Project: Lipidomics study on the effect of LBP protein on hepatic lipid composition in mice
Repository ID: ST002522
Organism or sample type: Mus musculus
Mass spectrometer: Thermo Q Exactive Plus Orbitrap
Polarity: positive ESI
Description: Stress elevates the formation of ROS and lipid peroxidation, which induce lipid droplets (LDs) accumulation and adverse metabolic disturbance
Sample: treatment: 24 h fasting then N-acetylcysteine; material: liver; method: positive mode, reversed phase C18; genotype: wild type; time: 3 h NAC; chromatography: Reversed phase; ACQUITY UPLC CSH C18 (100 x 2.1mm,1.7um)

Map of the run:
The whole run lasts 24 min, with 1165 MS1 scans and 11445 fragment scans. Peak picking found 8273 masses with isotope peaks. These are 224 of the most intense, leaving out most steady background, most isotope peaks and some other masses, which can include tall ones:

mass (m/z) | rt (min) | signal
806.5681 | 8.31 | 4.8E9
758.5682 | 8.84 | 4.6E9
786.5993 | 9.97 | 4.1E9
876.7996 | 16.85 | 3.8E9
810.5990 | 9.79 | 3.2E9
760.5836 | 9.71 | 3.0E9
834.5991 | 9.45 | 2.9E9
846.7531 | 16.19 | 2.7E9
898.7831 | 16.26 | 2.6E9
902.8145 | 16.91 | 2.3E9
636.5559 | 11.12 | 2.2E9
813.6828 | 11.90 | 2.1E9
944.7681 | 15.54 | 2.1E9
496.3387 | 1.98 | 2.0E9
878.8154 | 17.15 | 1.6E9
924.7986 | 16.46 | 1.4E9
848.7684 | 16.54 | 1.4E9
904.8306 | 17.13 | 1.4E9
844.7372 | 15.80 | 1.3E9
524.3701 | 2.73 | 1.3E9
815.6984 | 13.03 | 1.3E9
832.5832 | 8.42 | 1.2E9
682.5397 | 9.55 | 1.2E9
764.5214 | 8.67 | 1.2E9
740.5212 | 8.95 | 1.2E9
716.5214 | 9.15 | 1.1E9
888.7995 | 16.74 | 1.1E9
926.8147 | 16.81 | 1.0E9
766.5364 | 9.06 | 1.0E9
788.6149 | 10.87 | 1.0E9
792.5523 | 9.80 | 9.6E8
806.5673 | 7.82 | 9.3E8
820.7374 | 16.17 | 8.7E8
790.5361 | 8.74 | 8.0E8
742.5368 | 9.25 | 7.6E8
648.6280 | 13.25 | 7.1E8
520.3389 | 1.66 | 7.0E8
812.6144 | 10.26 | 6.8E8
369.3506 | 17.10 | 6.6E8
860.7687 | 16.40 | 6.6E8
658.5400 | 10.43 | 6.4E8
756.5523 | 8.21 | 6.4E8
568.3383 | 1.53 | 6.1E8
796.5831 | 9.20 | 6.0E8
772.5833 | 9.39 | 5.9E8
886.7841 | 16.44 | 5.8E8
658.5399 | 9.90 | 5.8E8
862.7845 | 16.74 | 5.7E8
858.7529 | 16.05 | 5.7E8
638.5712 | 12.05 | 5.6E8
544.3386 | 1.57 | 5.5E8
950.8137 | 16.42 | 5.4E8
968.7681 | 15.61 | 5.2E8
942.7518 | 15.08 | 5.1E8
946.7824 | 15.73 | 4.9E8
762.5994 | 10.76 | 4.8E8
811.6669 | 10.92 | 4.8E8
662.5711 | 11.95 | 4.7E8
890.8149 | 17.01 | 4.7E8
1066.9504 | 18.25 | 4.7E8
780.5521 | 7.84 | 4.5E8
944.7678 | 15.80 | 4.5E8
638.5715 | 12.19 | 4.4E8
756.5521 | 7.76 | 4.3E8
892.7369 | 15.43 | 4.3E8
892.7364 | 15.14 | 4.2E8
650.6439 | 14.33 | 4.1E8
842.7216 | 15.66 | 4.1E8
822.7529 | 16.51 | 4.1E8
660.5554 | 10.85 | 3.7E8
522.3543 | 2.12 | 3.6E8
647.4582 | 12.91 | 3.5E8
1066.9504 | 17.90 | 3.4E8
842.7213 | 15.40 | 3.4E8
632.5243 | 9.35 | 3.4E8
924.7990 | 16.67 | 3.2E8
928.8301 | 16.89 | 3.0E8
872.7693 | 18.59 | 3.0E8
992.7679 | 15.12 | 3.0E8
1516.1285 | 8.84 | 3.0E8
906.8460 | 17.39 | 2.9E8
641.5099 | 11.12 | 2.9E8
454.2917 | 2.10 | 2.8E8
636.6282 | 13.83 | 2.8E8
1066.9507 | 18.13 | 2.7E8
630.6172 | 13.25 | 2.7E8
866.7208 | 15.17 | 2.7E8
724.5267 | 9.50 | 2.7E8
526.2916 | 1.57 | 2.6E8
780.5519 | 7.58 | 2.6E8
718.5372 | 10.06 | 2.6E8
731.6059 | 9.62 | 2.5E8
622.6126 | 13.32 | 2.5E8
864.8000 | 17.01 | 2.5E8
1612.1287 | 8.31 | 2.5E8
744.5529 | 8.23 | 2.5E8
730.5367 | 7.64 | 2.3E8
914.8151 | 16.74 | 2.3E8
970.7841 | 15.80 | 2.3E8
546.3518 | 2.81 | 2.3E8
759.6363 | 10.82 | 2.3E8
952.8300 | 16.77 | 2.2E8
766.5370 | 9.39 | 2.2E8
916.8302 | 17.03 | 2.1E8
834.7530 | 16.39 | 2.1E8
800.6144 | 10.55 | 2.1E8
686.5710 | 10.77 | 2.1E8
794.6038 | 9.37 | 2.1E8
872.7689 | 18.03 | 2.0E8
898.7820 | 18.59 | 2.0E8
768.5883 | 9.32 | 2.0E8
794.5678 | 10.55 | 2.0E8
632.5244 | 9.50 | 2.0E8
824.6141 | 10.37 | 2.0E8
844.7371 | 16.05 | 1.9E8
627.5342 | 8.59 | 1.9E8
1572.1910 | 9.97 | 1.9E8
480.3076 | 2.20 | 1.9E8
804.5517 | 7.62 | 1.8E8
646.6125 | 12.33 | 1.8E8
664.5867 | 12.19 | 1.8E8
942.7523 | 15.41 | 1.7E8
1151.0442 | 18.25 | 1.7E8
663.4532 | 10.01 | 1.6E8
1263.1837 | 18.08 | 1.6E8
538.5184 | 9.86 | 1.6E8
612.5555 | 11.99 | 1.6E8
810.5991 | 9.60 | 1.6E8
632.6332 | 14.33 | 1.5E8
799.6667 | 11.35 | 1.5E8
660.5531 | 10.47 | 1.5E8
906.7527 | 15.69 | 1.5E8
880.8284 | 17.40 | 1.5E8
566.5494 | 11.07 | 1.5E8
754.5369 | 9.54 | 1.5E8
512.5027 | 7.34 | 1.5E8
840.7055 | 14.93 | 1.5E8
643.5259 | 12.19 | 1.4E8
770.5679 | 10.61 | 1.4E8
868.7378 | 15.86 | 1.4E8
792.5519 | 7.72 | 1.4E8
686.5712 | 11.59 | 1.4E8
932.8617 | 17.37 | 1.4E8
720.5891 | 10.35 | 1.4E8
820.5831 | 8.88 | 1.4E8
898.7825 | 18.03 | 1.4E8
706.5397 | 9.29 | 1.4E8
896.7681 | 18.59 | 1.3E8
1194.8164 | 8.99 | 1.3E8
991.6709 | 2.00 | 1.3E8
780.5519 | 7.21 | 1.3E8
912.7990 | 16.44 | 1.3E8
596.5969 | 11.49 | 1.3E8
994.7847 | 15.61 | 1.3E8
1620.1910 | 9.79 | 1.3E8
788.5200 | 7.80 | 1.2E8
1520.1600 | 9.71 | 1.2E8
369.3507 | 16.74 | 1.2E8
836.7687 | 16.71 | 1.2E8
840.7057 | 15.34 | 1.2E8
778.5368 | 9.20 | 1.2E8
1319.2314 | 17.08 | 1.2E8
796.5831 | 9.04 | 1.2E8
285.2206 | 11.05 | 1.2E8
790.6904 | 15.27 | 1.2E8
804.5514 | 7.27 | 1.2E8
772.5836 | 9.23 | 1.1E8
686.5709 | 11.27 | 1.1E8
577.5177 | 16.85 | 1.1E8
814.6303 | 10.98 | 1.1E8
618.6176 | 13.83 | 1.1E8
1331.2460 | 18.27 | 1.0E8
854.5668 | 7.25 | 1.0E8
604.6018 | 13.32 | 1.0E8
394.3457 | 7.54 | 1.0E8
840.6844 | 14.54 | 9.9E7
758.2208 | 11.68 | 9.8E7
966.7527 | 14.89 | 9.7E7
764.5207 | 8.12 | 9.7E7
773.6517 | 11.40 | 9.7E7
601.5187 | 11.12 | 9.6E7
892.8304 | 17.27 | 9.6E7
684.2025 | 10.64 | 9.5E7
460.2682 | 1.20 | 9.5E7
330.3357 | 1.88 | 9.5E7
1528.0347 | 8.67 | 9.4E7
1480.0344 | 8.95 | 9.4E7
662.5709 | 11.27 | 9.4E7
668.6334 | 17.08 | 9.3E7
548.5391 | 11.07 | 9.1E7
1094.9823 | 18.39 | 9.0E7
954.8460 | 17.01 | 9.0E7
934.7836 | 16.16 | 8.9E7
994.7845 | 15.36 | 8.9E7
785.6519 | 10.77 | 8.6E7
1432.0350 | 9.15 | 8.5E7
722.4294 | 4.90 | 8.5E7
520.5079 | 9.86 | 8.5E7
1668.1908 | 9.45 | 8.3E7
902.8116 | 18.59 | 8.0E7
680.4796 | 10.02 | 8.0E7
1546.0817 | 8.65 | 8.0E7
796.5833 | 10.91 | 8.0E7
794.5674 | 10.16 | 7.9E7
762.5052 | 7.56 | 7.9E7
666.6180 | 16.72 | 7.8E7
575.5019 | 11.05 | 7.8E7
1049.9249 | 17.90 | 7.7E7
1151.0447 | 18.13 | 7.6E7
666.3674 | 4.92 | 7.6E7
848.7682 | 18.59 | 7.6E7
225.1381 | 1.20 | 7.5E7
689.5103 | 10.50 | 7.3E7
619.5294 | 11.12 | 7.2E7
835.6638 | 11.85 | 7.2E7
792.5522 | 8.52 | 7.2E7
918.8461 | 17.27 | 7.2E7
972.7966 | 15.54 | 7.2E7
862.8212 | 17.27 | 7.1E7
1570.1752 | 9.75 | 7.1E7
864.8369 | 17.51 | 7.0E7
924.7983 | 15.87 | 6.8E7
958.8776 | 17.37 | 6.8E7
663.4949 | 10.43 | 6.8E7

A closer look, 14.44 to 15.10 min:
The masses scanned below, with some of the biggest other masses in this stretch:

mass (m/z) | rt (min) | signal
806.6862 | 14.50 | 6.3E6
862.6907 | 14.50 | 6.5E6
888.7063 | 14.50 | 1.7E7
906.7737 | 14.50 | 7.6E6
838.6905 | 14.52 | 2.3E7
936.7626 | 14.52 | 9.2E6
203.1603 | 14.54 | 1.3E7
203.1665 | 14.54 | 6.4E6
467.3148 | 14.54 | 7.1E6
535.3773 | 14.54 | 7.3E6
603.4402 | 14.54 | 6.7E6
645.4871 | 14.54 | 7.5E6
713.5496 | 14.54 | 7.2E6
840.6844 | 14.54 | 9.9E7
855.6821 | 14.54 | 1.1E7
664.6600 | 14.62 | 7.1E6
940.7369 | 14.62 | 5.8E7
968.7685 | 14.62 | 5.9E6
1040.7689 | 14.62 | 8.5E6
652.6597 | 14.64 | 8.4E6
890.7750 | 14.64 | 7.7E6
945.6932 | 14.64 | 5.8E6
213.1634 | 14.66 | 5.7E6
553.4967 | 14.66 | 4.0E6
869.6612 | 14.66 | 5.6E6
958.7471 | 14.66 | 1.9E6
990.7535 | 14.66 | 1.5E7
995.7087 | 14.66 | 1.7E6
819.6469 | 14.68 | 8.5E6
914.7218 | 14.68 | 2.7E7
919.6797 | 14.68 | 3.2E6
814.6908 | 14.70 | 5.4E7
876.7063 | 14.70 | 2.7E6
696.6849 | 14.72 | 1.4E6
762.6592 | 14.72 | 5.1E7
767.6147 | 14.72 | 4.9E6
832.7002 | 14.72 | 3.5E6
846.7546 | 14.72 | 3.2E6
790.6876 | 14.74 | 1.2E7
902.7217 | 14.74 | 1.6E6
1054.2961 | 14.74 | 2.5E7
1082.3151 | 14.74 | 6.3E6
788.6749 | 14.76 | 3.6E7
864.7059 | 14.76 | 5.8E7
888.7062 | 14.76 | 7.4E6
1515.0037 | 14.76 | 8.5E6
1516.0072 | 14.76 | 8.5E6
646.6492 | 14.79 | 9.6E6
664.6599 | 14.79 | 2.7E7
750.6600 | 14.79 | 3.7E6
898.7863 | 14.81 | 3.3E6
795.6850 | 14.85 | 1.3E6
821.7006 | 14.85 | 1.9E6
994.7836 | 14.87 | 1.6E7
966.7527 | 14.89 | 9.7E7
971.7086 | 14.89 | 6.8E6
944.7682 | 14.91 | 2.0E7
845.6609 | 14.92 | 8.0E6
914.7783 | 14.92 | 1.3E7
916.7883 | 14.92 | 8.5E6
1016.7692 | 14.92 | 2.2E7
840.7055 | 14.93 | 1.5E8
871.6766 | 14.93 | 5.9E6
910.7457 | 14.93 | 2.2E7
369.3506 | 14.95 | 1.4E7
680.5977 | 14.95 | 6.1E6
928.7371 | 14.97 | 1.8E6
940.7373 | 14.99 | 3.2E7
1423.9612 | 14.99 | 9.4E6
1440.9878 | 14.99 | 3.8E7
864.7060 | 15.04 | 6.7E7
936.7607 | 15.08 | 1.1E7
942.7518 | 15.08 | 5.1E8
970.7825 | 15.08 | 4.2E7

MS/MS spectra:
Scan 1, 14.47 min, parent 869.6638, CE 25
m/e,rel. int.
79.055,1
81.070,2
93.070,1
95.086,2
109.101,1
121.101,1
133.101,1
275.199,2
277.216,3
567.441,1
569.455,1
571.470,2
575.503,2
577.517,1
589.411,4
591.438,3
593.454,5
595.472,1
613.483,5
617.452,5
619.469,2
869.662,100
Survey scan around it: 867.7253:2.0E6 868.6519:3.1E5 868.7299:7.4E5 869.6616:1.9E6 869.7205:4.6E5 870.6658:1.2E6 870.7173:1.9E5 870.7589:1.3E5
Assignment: Tentative composition C55H90NaO6+.
Peak assignments:
869.662 C55H90NaO6+ precursor
619.469 C39H64NaO4+
617.452 C39H62NaO4+
593.454 C37H62NaO4+
591.438 C37H60NaO4+
577.517 C35H70NaO4+
571.470 C35H64NaO4+
275.199 C16H28NaO2+
133.101 C10H13+
121.101 C9H13+
109.101 C8H13+
95.086 C7H11+
93.070 C7H9+
81.070 C6H9+
79.055 C6H7+

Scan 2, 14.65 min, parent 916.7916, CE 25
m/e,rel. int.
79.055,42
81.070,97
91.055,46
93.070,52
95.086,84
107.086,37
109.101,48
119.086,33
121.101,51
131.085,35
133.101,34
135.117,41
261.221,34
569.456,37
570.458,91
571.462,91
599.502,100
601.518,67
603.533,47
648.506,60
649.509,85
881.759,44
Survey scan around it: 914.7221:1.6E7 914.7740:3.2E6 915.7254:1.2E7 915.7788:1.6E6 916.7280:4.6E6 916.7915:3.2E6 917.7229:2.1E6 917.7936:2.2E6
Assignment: Tentative composition C57H106NO7+. (p = 0.86) The spectrum may be mixed.
Peak assignments:
881.759 C57H101O6+
601.518 C39H69O4+
599.502 C39H67O4+
571.462 C36H61NO4+•
261.221 C18H29O+
135.117 C10H15+
133.101 C10H13+
131.085 C10H11+
121.101 C9H13+
119.086 C9H11+
109.101 C8H13+
107.086 C8H11+
95.086 C7H11+
93.070 C7H9+
91.055 C7H7+
81.070 C6H9+
79.055 C6H7+

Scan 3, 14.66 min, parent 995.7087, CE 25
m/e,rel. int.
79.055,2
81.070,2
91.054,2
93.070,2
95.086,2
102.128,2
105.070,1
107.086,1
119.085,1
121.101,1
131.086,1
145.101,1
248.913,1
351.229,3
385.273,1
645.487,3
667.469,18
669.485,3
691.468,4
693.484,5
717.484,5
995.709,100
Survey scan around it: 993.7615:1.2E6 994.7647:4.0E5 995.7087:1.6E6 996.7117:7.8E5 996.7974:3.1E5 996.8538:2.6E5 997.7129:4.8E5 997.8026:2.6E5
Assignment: Tentative composition C65H96NaO6+.
Peak assignments:
995.709 C65H96NaO6+ precursor
717.484 C47H66NaO4+
693.484 C45H66NaO4+
691.468 C45H64NaO4+
669.485 C43H66NaO4+
667.469 C43H64NaO4+
351.229 C22H32NaO2+
145.101 C11H13+
131.086 C10H11+
121.101 C9H13+
119.085 C9H11+
107.086 C8H11+
105.070 C8H9+
95.086 C7H11+
93.070 C7H9+
91.054 C7H7+
81.070 C6H9+
79.055 C6H7+

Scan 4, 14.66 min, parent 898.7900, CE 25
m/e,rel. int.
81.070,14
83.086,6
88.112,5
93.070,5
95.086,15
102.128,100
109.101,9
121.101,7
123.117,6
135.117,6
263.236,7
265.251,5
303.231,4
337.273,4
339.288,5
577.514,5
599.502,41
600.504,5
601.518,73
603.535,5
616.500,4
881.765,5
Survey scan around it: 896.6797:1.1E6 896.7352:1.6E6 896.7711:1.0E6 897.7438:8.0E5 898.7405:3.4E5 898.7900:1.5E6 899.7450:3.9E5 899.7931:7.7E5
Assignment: Tentative composition C57H104NO6+. (p = 0.80). Class: Glycerolipids.
Peak assignments:
881.765 C57H101O6+
603.535 C39H71O4+
601.518 C39H69O4+
599.502 C39H67O4+
337.273 C21H37O3+
135.117 C10H15+
123.117 C9H15+
121.101 C9H13+
109.101 C8H13+
95.086 C7H11+
93.070 C7H9+
83.086 C6H11+
81.070 C6H9+

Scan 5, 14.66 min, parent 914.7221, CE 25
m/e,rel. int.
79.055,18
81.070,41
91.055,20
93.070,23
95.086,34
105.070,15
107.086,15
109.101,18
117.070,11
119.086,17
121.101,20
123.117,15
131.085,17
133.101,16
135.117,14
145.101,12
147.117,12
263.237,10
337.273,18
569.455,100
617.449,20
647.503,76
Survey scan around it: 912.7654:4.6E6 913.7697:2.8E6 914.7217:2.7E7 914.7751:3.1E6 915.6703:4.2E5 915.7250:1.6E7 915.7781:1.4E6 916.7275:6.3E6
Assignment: Ion C59H96NO6+, likely [M+NH4]+ of C59H92O6; structure open. (p = 0.98). Class: Glycerolipids.
Peak assignments:
647.503 C43H67O4+
569.455 C37H61O4+
263.237 C18H31O+
147.117 C11H15+
145.101 C11H13+
135.117 C10H15+
133.101 C10H13+
131.085 C10H11+
123.117 C9H15+
121.101 C9H13+
119.086 C9H11+
117.070 C9H9+
109.101 C8H13+
107.086 C8H11+
105.070 C8H9+
95.086 C7H11+
93.070 C7H9+
91.055 C7H7+
81.070 C6H9+
79.055 C6H7+

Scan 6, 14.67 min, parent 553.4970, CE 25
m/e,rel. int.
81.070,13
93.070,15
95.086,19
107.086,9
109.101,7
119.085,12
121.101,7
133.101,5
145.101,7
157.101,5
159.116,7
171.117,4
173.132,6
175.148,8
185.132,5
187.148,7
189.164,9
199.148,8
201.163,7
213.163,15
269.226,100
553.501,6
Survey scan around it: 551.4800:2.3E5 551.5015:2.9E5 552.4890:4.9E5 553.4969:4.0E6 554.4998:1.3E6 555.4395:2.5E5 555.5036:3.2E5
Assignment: Composition C38H65O2+; not identified further.

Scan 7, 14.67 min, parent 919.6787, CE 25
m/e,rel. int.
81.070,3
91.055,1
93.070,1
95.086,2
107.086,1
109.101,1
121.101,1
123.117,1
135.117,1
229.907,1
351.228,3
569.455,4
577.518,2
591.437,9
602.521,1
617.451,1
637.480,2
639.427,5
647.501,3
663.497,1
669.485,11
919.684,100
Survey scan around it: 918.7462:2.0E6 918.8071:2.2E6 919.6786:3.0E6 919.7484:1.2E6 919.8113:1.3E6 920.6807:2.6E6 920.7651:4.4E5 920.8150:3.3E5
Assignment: Appears at about the same time as scan 5, and together they fit one molecule, C59H92O6, as [M+NH4]+ there and [M+Na]+ here. So this ion is probably C59H92NaO6+.
Peak assignments:
919.684 C59H92NaO6+ precursor
669.485 C43H66NaO4+
647.501 C41H68NaO4+
637.480 C39H66NaO5+
591.437 C37H60NaO4+
569.455 C35H62NaO4+
135.117 C10H15+
123.117 C9H15+
121.101 C9H13+
109.101 C8H13+
107.086 C8H11+
95.086 C7H11+
93.070 C7H9+
91.055 C7H7+
81.070 C6H9+

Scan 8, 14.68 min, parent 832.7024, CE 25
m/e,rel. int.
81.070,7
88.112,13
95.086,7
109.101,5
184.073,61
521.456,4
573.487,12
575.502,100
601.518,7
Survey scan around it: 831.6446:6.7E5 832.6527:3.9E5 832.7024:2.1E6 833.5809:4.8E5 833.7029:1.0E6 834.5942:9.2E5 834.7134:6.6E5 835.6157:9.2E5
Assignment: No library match. Formula: undetermined. Small ions: 109.101 C8H13+, 95.086 C7H11+, 88.112 C5H14N+, 81.070 C6H9+.

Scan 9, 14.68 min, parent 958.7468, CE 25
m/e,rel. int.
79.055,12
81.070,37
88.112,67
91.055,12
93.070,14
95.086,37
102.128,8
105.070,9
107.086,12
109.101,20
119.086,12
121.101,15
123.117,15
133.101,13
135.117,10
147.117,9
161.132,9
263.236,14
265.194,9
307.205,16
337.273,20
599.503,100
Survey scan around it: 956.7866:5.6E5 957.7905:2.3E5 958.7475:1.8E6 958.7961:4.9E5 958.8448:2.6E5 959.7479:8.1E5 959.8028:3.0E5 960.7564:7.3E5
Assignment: Tentative composition C61H100NO7+. (p = 0.75).
Peak assignments:
599.503 C39H67O4+
337.273 C21H37O3+
263.236 C18H31O+
161.132 C12H17+
147.117 C11H15+
135.117 C10H15+
133.101 C10H13+
123.117 C9H15+
121.101 C9H13+
119.086 C9H11+
109.101 C8H13+
107.086 C8H11+
105.070 C8H9+
95.086 C7H11+
93.070 C7H9+
91.055 C7H7+
81.070 C6H9+
79.055 C6H7+

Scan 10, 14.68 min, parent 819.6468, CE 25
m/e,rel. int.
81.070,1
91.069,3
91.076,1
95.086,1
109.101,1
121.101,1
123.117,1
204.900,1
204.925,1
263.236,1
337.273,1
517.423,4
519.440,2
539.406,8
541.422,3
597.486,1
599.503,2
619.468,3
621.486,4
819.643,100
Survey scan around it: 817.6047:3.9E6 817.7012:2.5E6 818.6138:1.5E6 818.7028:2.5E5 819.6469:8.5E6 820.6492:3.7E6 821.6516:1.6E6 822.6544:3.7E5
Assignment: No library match. Formula: undetermined. Small ions: 123.117 C9H15+, 121.101 C9H13+, 109.101 C8H13+, 95.086 C7H11+, 91.076 C4H11O2+, 81.070 C6H9+.

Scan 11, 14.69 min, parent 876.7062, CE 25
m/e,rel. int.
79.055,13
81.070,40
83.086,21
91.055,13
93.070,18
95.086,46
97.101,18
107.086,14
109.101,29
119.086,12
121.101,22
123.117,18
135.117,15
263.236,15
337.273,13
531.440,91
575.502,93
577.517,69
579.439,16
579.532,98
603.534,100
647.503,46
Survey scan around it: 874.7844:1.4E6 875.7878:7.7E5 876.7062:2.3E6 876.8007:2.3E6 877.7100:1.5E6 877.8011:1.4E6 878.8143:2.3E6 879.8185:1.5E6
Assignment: Lipid: TG 53:9 (C56H90O6, [M+NH4]+).
Peak assignments:
647.503 C43H67O4+
603.534 C39H71O4+
575.502 C37H67O4+
531.440 C34H59O4+
337.273 C21H37O3+
135.117 C10H15+
123.117 C9H15+
121.101 C9H13+
119.086 C9H11+
109.101 C8H13+
107.086 C8H11+
97.101 C7H13+
95.086 C7H11+
93.070 C7H9+
91.055 C7H7+
83.086 C6H11+
81.070 C6H9+
79.055 C6H7+

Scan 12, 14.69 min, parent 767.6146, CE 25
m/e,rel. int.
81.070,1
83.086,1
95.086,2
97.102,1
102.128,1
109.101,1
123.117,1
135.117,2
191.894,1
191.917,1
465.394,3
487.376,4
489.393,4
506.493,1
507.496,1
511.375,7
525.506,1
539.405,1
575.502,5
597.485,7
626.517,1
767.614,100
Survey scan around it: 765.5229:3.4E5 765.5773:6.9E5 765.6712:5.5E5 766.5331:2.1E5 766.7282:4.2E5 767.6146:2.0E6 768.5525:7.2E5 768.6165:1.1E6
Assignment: Tentative composition C47H84NaO6+.
Peak assignments:
767.614 C47H84NaO6+ precursor
597.485 C37H66NaO4+
525.506 C37H65O+
511.375 C31H52NaO4+
487.376 C29H52NaO4+
135.117 C10H15+
123.117 C9H15+
109.101 C8H13+
97.102 C7H13+
95.086 C7H11+
83.086 C6H11+
81.070 C6H9+

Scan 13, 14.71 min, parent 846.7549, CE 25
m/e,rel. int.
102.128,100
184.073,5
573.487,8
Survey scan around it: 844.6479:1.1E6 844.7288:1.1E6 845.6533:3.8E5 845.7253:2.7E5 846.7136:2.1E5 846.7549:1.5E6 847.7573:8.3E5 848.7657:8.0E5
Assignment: Composition C53H100NO6+; not identified further. (p = 0.98). Class: Glycerolipids.
Peak assignments:
573.487 C37H65O4+

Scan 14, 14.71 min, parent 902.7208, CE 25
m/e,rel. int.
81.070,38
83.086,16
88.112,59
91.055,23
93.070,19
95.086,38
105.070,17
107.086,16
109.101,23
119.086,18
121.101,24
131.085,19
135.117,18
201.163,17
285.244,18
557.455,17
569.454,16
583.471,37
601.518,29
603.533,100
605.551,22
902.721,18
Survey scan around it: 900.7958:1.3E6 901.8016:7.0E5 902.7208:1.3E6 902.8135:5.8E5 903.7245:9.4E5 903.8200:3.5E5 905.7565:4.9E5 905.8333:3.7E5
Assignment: Composition C53H101KNO7+; not identified further. Another ion of the same compound would help confirm this. (p = 0.90).
Peak assignments:
902.721 C53H101KNO7+ precursor
605.551 C39H73O4+
603.533 C39H71O4+
601.518 C39H69O4+
583.471 C33H68KO5+
569.454 C32H66KO5+
285.244 C17H33O3+
201.163 C15H21+
135.117 C10H15+
131.085 C10H11+
121.101 C9H13+
119.086 C9H11+
109.101 C8H13+
107.086 C8H11+
105.070 C8H9+
95.086 C7H11+
93.070 C7H9+
91.055 C7H7+
88.112 C5H14N+
83.086 C6H11+
81.070 C6H9+

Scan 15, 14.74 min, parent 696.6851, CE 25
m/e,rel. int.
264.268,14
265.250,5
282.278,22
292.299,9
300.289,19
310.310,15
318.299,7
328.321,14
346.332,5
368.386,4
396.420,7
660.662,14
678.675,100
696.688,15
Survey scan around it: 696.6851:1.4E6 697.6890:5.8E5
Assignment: Ion C44H90NO4+, likely [M+H]+ of C44H89NO4; structure open. (p = 0.99).
Peak assignments:
696.688 C44H90NO4+ precursor
678.675 C44H88NO3+
396.420 C26H54NO+
346.332 C20H44NO3+
328.321 C20H42NO2+
300.289 C18H38NO2+
292.299 C20H38N+
264.268 C18H34N+

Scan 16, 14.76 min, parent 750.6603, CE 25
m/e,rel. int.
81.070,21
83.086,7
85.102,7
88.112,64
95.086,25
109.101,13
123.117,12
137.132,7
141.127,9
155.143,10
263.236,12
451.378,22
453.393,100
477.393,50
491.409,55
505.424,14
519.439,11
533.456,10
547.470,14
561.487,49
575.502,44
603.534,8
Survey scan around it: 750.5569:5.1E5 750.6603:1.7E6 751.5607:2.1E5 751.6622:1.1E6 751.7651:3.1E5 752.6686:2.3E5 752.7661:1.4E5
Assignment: Composition C46H88NO6+; not identified further. (p = 0.99). Class: Glycerolipids.
Peak assignments:
603.534 C39H71O4+
575.502 C37H67O4+
561.487 C36H65O4+
533.456 C34H61O4+
491.409 C31H55O4+
477.393 C30H53O4+
453.393 C28H53O4+
451.378 C28H51O4+
263.236 C18H31O+
155.143 C10H19O+
141.127 C9H17O+
137.132 C10H17+
123.117 C9H15+
109.101 C8H13+
95.086 C7H11+
85.102 C6H13+
83.086 C6H11+
81.070 C6H9+

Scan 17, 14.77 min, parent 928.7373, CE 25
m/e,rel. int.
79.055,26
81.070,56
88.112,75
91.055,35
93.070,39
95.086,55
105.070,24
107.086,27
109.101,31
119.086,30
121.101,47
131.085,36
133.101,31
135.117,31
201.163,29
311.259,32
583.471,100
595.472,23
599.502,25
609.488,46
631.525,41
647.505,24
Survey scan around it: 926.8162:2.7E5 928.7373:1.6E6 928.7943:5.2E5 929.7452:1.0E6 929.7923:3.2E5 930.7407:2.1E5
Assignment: Composition C60H98NO6+; not identified further. (p = 0.98). Class: Glycerolipids.
Peak assignments:
647.505 C43H67O4+
609.488 C40H65O4+
595.472 C39H63O4+
583.471 C38H63O4+
311.259 C19H35O3+
201.163 C15H21+
135.117 C10H15+
133.101 C10H13+
131.085 C10H11+
121.101 C9H13+
119.086 C9H11+
109.101 C8H13+
107.086 C8H11+
105.070 C8H9+
95.086 C7H11+
93.070 C7H9+
91.055 C7H7+
81.070 C6H9+
79.055 C6H7+

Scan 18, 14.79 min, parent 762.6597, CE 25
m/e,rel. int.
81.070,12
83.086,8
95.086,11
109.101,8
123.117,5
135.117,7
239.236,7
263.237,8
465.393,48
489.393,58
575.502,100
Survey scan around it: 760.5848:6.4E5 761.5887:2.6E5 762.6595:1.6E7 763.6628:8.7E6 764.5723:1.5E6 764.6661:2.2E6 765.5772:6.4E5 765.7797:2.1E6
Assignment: Lipid: TG 44:3 (C47H84O6, [M+NH4]+).
Peak assignments:
575.502 C37H67O4+
489.393 C31H53O4+
465.393 C29H53O4+
263.237 C18H31O+
135.117 C10H15+
123.117 C9H15+
109.101 C8H13+
95.086 C7H11+
83.086 C6H11+
81.070 C6H9+

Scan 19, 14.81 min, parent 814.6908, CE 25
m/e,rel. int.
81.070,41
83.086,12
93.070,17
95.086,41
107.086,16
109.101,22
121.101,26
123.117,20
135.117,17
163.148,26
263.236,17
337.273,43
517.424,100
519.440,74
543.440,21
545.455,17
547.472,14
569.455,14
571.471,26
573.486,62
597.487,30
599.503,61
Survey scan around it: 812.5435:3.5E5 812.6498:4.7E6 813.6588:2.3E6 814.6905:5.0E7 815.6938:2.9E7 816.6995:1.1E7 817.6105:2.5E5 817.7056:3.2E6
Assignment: triacylglycerol; TG 48:5; C51H88O6; [M+NH4]+.
Peak assignments:
599.503 C39H67O4+
597.487 C39H65O4+
571.471 C37H63O4+
547.472 C35H63O4+
543.440 C35H59O4+
519.440 C33H59O4+
517.424 C33H57O4+
337.273 C21H37O3+
163.148 C12H19+
135.117 C10H15+
123.117 C9H15+
121.101 C9H13+
109.101 C8H13+
107.086 C8H11+
95.086 C7H11+
93.070 C7H9+
83.086 C6H11+
81.070 C6H9+

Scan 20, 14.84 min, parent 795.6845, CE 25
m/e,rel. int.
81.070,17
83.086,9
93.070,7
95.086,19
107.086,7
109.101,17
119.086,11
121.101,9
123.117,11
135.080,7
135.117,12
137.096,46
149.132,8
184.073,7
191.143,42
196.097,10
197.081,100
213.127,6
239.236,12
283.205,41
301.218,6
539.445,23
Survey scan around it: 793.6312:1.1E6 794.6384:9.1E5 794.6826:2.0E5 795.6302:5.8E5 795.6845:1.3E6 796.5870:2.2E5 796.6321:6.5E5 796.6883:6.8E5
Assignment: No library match. Formula: undetermined. Small ions: 149.132 C11H17+, 135.117 C10H15+, 123.117 C9H15+, 121.101 C9H13+, 119.086 C9H11+, 109.101 C8H13+, 107.086 C8H11+, 95.086 C7H11+, 93.070 C7H9+, 83.086 C6H11+, 81.070 C6H9+.

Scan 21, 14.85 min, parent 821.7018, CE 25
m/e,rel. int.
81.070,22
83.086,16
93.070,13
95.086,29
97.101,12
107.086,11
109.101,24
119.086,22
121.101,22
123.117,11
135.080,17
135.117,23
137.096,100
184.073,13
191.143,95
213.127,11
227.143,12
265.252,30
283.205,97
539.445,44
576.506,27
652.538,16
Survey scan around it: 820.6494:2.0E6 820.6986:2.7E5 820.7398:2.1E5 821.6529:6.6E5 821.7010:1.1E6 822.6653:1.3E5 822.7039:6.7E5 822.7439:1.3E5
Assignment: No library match. Formula: undetermined. Small ions: 135.117 C10H15+, 123.117 C9H15+, 121.101 C9H13+, 119.086 C9H11+, 109.101 C8H13+, 107.086 C8H11+, 97.101 C7H13+, 95.086 C7H11+, 93.070 C7H9+, 83.086 C6H11+, 81.070 C6H9+.

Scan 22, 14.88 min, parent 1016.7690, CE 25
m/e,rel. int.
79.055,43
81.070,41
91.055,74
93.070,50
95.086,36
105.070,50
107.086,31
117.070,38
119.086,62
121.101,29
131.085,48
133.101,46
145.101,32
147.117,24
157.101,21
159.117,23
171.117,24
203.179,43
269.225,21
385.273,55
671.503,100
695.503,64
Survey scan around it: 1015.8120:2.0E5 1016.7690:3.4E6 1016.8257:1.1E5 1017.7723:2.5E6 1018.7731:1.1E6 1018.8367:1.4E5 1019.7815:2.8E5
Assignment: Composition C65H103NNaO6+; not identified further. Another ion of the same compound would help confirm this. (p = 0.94).
Peak assignments:
203.179 C15H23+
171.117 C13H15+
159.117 C12H15+
157.101 C12H13+
147.117 C11H15+
145.101 C11H13+
133.101 C10H13+
131.085 C10H11+
121.101 C9H13+
119.086 C9H11+
117.070 C9H9+
107.086 C8H11+
105.070 C8H9+
95.086 C7H11+
93.070 C7H9+
91.055 C7H7+
81.070 C6H9+
79.055 C6H7+

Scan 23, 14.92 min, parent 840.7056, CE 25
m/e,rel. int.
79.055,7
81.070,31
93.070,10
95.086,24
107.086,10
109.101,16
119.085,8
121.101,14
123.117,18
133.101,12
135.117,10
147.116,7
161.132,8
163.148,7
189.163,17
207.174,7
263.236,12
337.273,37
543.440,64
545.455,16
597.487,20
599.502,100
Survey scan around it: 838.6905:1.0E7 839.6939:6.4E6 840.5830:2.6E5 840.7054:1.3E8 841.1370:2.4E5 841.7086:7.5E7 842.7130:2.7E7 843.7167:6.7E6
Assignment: triacylglycerol; TG 50:6; C53H90O6; [M+NH4]+. Sum composition; the individual chains are not resolved.
Peak assignments:
599.502 C39H67O4+
597.487 C39H65O4+
545.455 C35H61O4+
543.440 C35H59O4+
189.163 C14H21+
163.148 C12H19+
161.132 C12H17+
147.116 C11H15+
135.117 C10H15+
133.101 C10H13+
123.117 C9H15+
121.101 C9H13+
119.085 C9H11+
109.101 C8H13+
107.086 C8H11+
95.086 C7H11+
93.070 C7H9+
81.070 C6H9+
79.055 C6H7+

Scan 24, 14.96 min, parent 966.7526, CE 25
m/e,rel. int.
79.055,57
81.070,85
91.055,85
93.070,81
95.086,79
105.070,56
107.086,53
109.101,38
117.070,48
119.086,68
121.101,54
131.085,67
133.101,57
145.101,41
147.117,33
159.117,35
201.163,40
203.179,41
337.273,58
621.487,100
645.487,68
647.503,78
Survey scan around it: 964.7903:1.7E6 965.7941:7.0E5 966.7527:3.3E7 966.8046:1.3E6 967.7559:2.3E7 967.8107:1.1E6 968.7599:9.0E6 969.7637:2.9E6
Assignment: Composition C61H101NNaO6+; not identified further. Another ion of the same compound would help confirm this. (p = 0.95).
Peak assignments:
337.273 C19H38NaO3+
203.179 C15H23+
201.163 C15H21+
159.117 C12H15+
147.117 C11H15+
145.101 C11H13+
133.101 C10H13+
131.085 C10H11+
121.101 C9H13+
119.086 C9H11+
117.070 C9H9+
109.101 C8H13+
107.086 C8H11+
105.070 C8H9+
95.086 C7H11+
93.070 C7H9+
91.055 C7H7+
81.070 C6H9+
79.055 C6H7+

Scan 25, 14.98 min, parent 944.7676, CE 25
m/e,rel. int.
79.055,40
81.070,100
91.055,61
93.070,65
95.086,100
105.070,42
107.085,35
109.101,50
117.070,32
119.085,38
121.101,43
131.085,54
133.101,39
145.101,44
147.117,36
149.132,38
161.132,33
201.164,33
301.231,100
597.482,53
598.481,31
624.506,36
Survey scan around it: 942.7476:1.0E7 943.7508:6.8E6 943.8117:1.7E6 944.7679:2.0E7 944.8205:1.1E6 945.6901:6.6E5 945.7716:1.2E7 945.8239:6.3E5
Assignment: Composition C61H102NO6+; not identified further. (p = 0.98). Class: Glycerolipids.
Peak assignments:
201.164 C15H21+
149.132 C11H17+
147.117 C11H15+
145.101 C11H13+
133.101 C10H13+
131.085 C10H11+
121.101 C9H13+
119.085 C9H11+
117.070 C9H9+
109.101 C8H13+
107.085 C8H11+
105.070 C8H9+
95.086 C7H11+
93.070 C7H9+
91.055 C7H7+
81.070 C6H9+
79.055 C6H7+

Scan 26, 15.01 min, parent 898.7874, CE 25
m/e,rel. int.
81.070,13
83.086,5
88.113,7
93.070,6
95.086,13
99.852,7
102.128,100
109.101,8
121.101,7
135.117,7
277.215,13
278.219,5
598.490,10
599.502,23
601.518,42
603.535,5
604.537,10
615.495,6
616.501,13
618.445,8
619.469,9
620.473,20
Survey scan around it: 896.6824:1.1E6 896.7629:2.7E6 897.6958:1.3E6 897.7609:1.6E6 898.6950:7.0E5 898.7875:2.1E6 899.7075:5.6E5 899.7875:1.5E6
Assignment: Tentative composition C57H104NO6+. (p = 0.80). Class: Glycerolipids.
Peak assignments:
603.535 C39H71O4+
601.518 C39H69O4+
599.502 C39H67O4+
135.117 C10H15+
121.101 C9H13+
109.101 C8H13+
95.086 C7H11+
93.070 C7H9+
83.086 C6H11+
81.070 C6H9+

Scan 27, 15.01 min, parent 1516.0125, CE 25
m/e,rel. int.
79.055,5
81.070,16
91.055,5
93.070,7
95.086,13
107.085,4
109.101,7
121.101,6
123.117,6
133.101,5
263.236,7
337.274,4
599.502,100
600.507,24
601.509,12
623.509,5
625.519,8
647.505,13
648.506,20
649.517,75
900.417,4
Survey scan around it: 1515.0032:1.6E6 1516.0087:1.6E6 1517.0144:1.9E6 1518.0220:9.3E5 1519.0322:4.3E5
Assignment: Tentative composition C85H146NO17P2+. What was isolated is the M+1 isotope of that ion.

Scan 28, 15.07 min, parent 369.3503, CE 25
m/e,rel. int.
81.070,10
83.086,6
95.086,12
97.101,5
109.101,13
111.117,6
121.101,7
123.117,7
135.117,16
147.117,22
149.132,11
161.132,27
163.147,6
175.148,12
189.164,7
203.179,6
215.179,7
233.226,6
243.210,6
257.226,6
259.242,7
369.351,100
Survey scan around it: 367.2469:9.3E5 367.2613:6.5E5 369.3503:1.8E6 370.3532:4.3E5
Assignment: Tentatively Cholesterol, CC(C)CCCC(C)C1CCC2C3CC=C4CC(O)CCC4(C)C3CCC12C or a related isomer (C27H46O, [M+H-H2O]+). (p = 0.61). Class: Steroids and steroid derivatives.
Peak assignments:
369.351 C27H45+ precursor
259.242 C19H31+
257.226 C19H29+
243.210 C18H27+
233.226 C17H29+
215.179 C16H23+
189.164 C14H21+
175.148 C13H19+
161.132 C12H17+
149.132 C11H17+
147.117 C11H15+
135.117 C10H15+
123.117 C9H15+
121.101 C9H13+
111.117 C8H15+
109.101 C8H13+
97.101 C7H13+
95.086 C7H11+
83.086 C6H11+
81.070 C6H9+
Possible structures for C27H46O [M+H-H2O]+ (probability):
Cholesterol, CC(C)CCCC(C)C1CCC2C3CC=C4CC(O)CCC4(C)C3CCC12C 0.31
something else 0.69

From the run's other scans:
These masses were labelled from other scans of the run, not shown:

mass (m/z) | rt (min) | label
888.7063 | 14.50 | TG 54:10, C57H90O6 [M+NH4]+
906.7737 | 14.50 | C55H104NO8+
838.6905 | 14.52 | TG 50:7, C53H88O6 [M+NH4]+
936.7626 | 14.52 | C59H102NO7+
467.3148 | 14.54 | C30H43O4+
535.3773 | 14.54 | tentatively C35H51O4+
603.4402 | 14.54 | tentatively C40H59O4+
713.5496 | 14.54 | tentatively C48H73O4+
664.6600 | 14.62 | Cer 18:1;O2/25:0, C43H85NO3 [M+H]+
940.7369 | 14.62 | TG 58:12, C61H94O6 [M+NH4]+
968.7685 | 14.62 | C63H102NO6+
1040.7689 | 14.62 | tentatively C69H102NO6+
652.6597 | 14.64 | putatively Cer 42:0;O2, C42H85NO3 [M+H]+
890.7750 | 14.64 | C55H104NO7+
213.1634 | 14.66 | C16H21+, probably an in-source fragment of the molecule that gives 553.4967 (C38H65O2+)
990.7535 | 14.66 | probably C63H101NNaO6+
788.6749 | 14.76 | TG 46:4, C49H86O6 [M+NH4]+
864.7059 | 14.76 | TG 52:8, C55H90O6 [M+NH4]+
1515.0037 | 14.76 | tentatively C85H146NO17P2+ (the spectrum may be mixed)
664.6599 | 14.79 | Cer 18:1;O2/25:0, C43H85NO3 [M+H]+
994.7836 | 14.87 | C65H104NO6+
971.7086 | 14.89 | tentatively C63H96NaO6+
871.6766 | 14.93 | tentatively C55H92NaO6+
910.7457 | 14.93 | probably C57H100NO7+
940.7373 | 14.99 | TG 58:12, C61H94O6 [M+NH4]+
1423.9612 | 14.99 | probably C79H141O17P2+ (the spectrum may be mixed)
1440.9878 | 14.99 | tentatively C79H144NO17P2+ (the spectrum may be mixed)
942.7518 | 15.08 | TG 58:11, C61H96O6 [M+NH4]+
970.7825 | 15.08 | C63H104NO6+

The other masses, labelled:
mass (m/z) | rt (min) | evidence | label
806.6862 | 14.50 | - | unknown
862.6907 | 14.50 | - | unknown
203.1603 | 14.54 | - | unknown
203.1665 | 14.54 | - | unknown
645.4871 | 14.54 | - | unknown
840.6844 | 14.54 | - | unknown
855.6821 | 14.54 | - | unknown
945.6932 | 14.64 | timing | probably [M+Na]+ of the molecule that gives 940.7369 (TG 58:12)
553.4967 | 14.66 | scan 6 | probably C38H65O2+
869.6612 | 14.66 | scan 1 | tentatively C55H90NaO6+
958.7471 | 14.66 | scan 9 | tentatively C61H100NO7+
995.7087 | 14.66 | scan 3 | tentatively C65H96NaO6+
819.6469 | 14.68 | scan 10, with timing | probably [M+Na]+ of the molecule that gives 814.6908 (TG 48:5)
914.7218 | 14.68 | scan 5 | probably C59H92O6 [M+NH4]+
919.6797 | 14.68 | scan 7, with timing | probably [M+Na]+ of the molecule that gives 914.7218 (C59H92O6)
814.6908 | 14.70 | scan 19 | TG 48:5, C51H88O6 [M+NH4]+
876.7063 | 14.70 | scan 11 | TG 53:9, C56H90O6 [M+NH4]+
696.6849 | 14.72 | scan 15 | probably C44H89NO4 [M+H]+
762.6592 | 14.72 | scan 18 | TG 44:3, C47H84O6 [M+NH4]+
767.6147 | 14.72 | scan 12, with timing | probably [M+Na]+ of the molecule that gives 762.6592 (TG 44:3)
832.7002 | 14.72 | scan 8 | unknown
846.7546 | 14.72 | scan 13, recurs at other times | C53H100NO6+ (perhaps background, or a peak's tail)
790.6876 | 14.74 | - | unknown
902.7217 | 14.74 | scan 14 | probably C53H101KNO7+
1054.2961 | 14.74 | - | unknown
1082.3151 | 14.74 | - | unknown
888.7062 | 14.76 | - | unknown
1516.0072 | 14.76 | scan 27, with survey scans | probably an isotope peak of 1515.0037
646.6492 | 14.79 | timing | probably [M+H-H2O]+ of the molecule that gives 664.6599 (Cer 18:1;O2/25:0)
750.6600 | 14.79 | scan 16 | C46H88NO6+
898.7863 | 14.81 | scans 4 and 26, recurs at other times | tentatively C57H104NO6+ (perhaps background, or a peak's tail)
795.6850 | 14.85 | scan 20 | unknown
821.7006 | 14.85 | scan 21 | unknown
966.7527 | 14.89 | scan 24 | probably C61H101NNaO6+
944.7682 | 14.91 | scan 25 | C61H102NO6+
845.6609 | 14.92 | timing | probably [M+Na]+ of the molecule that gives 840.7055 (TG 50:6)
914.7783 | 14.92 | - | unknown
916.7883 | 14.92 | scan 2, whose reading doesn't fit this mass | unknown
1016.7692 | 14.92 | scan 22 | probably C65H103NNaO6+
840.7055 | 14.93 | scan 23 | TG 50:6, C53H90O6 [M+NH4]+
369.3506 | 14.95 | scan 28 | tentatively Cholesterol or an isomer, C27H46O [M+H-H2O]+
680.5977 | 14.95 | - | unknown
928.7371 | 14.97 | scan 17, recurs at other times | C60H98NO6+ (perhaps background, or a peak's tail)
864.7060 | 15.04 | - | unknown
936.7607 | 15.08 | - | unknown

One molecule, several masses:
- At 14.62 min, 2 masses probably come from one molecule, TG 58:12 (C61H94O6): 940.7369 [M+NH4]+ and 945.6932 [M+Na]+.
- At 14.68 min, 2 masses probably come from one molecule, C59H92O6: 914.7218 [M+NH4]+ and 919.6797 [M+Na]+.
- At 14.70 min, 2 masses probably come from one molecule, TG 48:5 (C51H88O6): 814.6908 [M+NH4]+ and 819.6469 [M+Na]+.
- At 14.72 min, 2 masses probably come from one molecule, TG 44:3 (C47H84O6): 762.6592 [M+NH4]+ and 767.6147 [M+Na]+.
- At 14.79 min, 2 masses probably come from one molecule, Cer 18:1;O2/25:0 (C43H85NO3): 664.6599 [M+H]+ and 646.6492 [M+H-H2O]+.
- At 14.93 min, 2 masses probably come from one molecule, TG 50:6 (C53H90O6): 840.7055 [M+NH4]+ and 845.6609 [M+Na]+.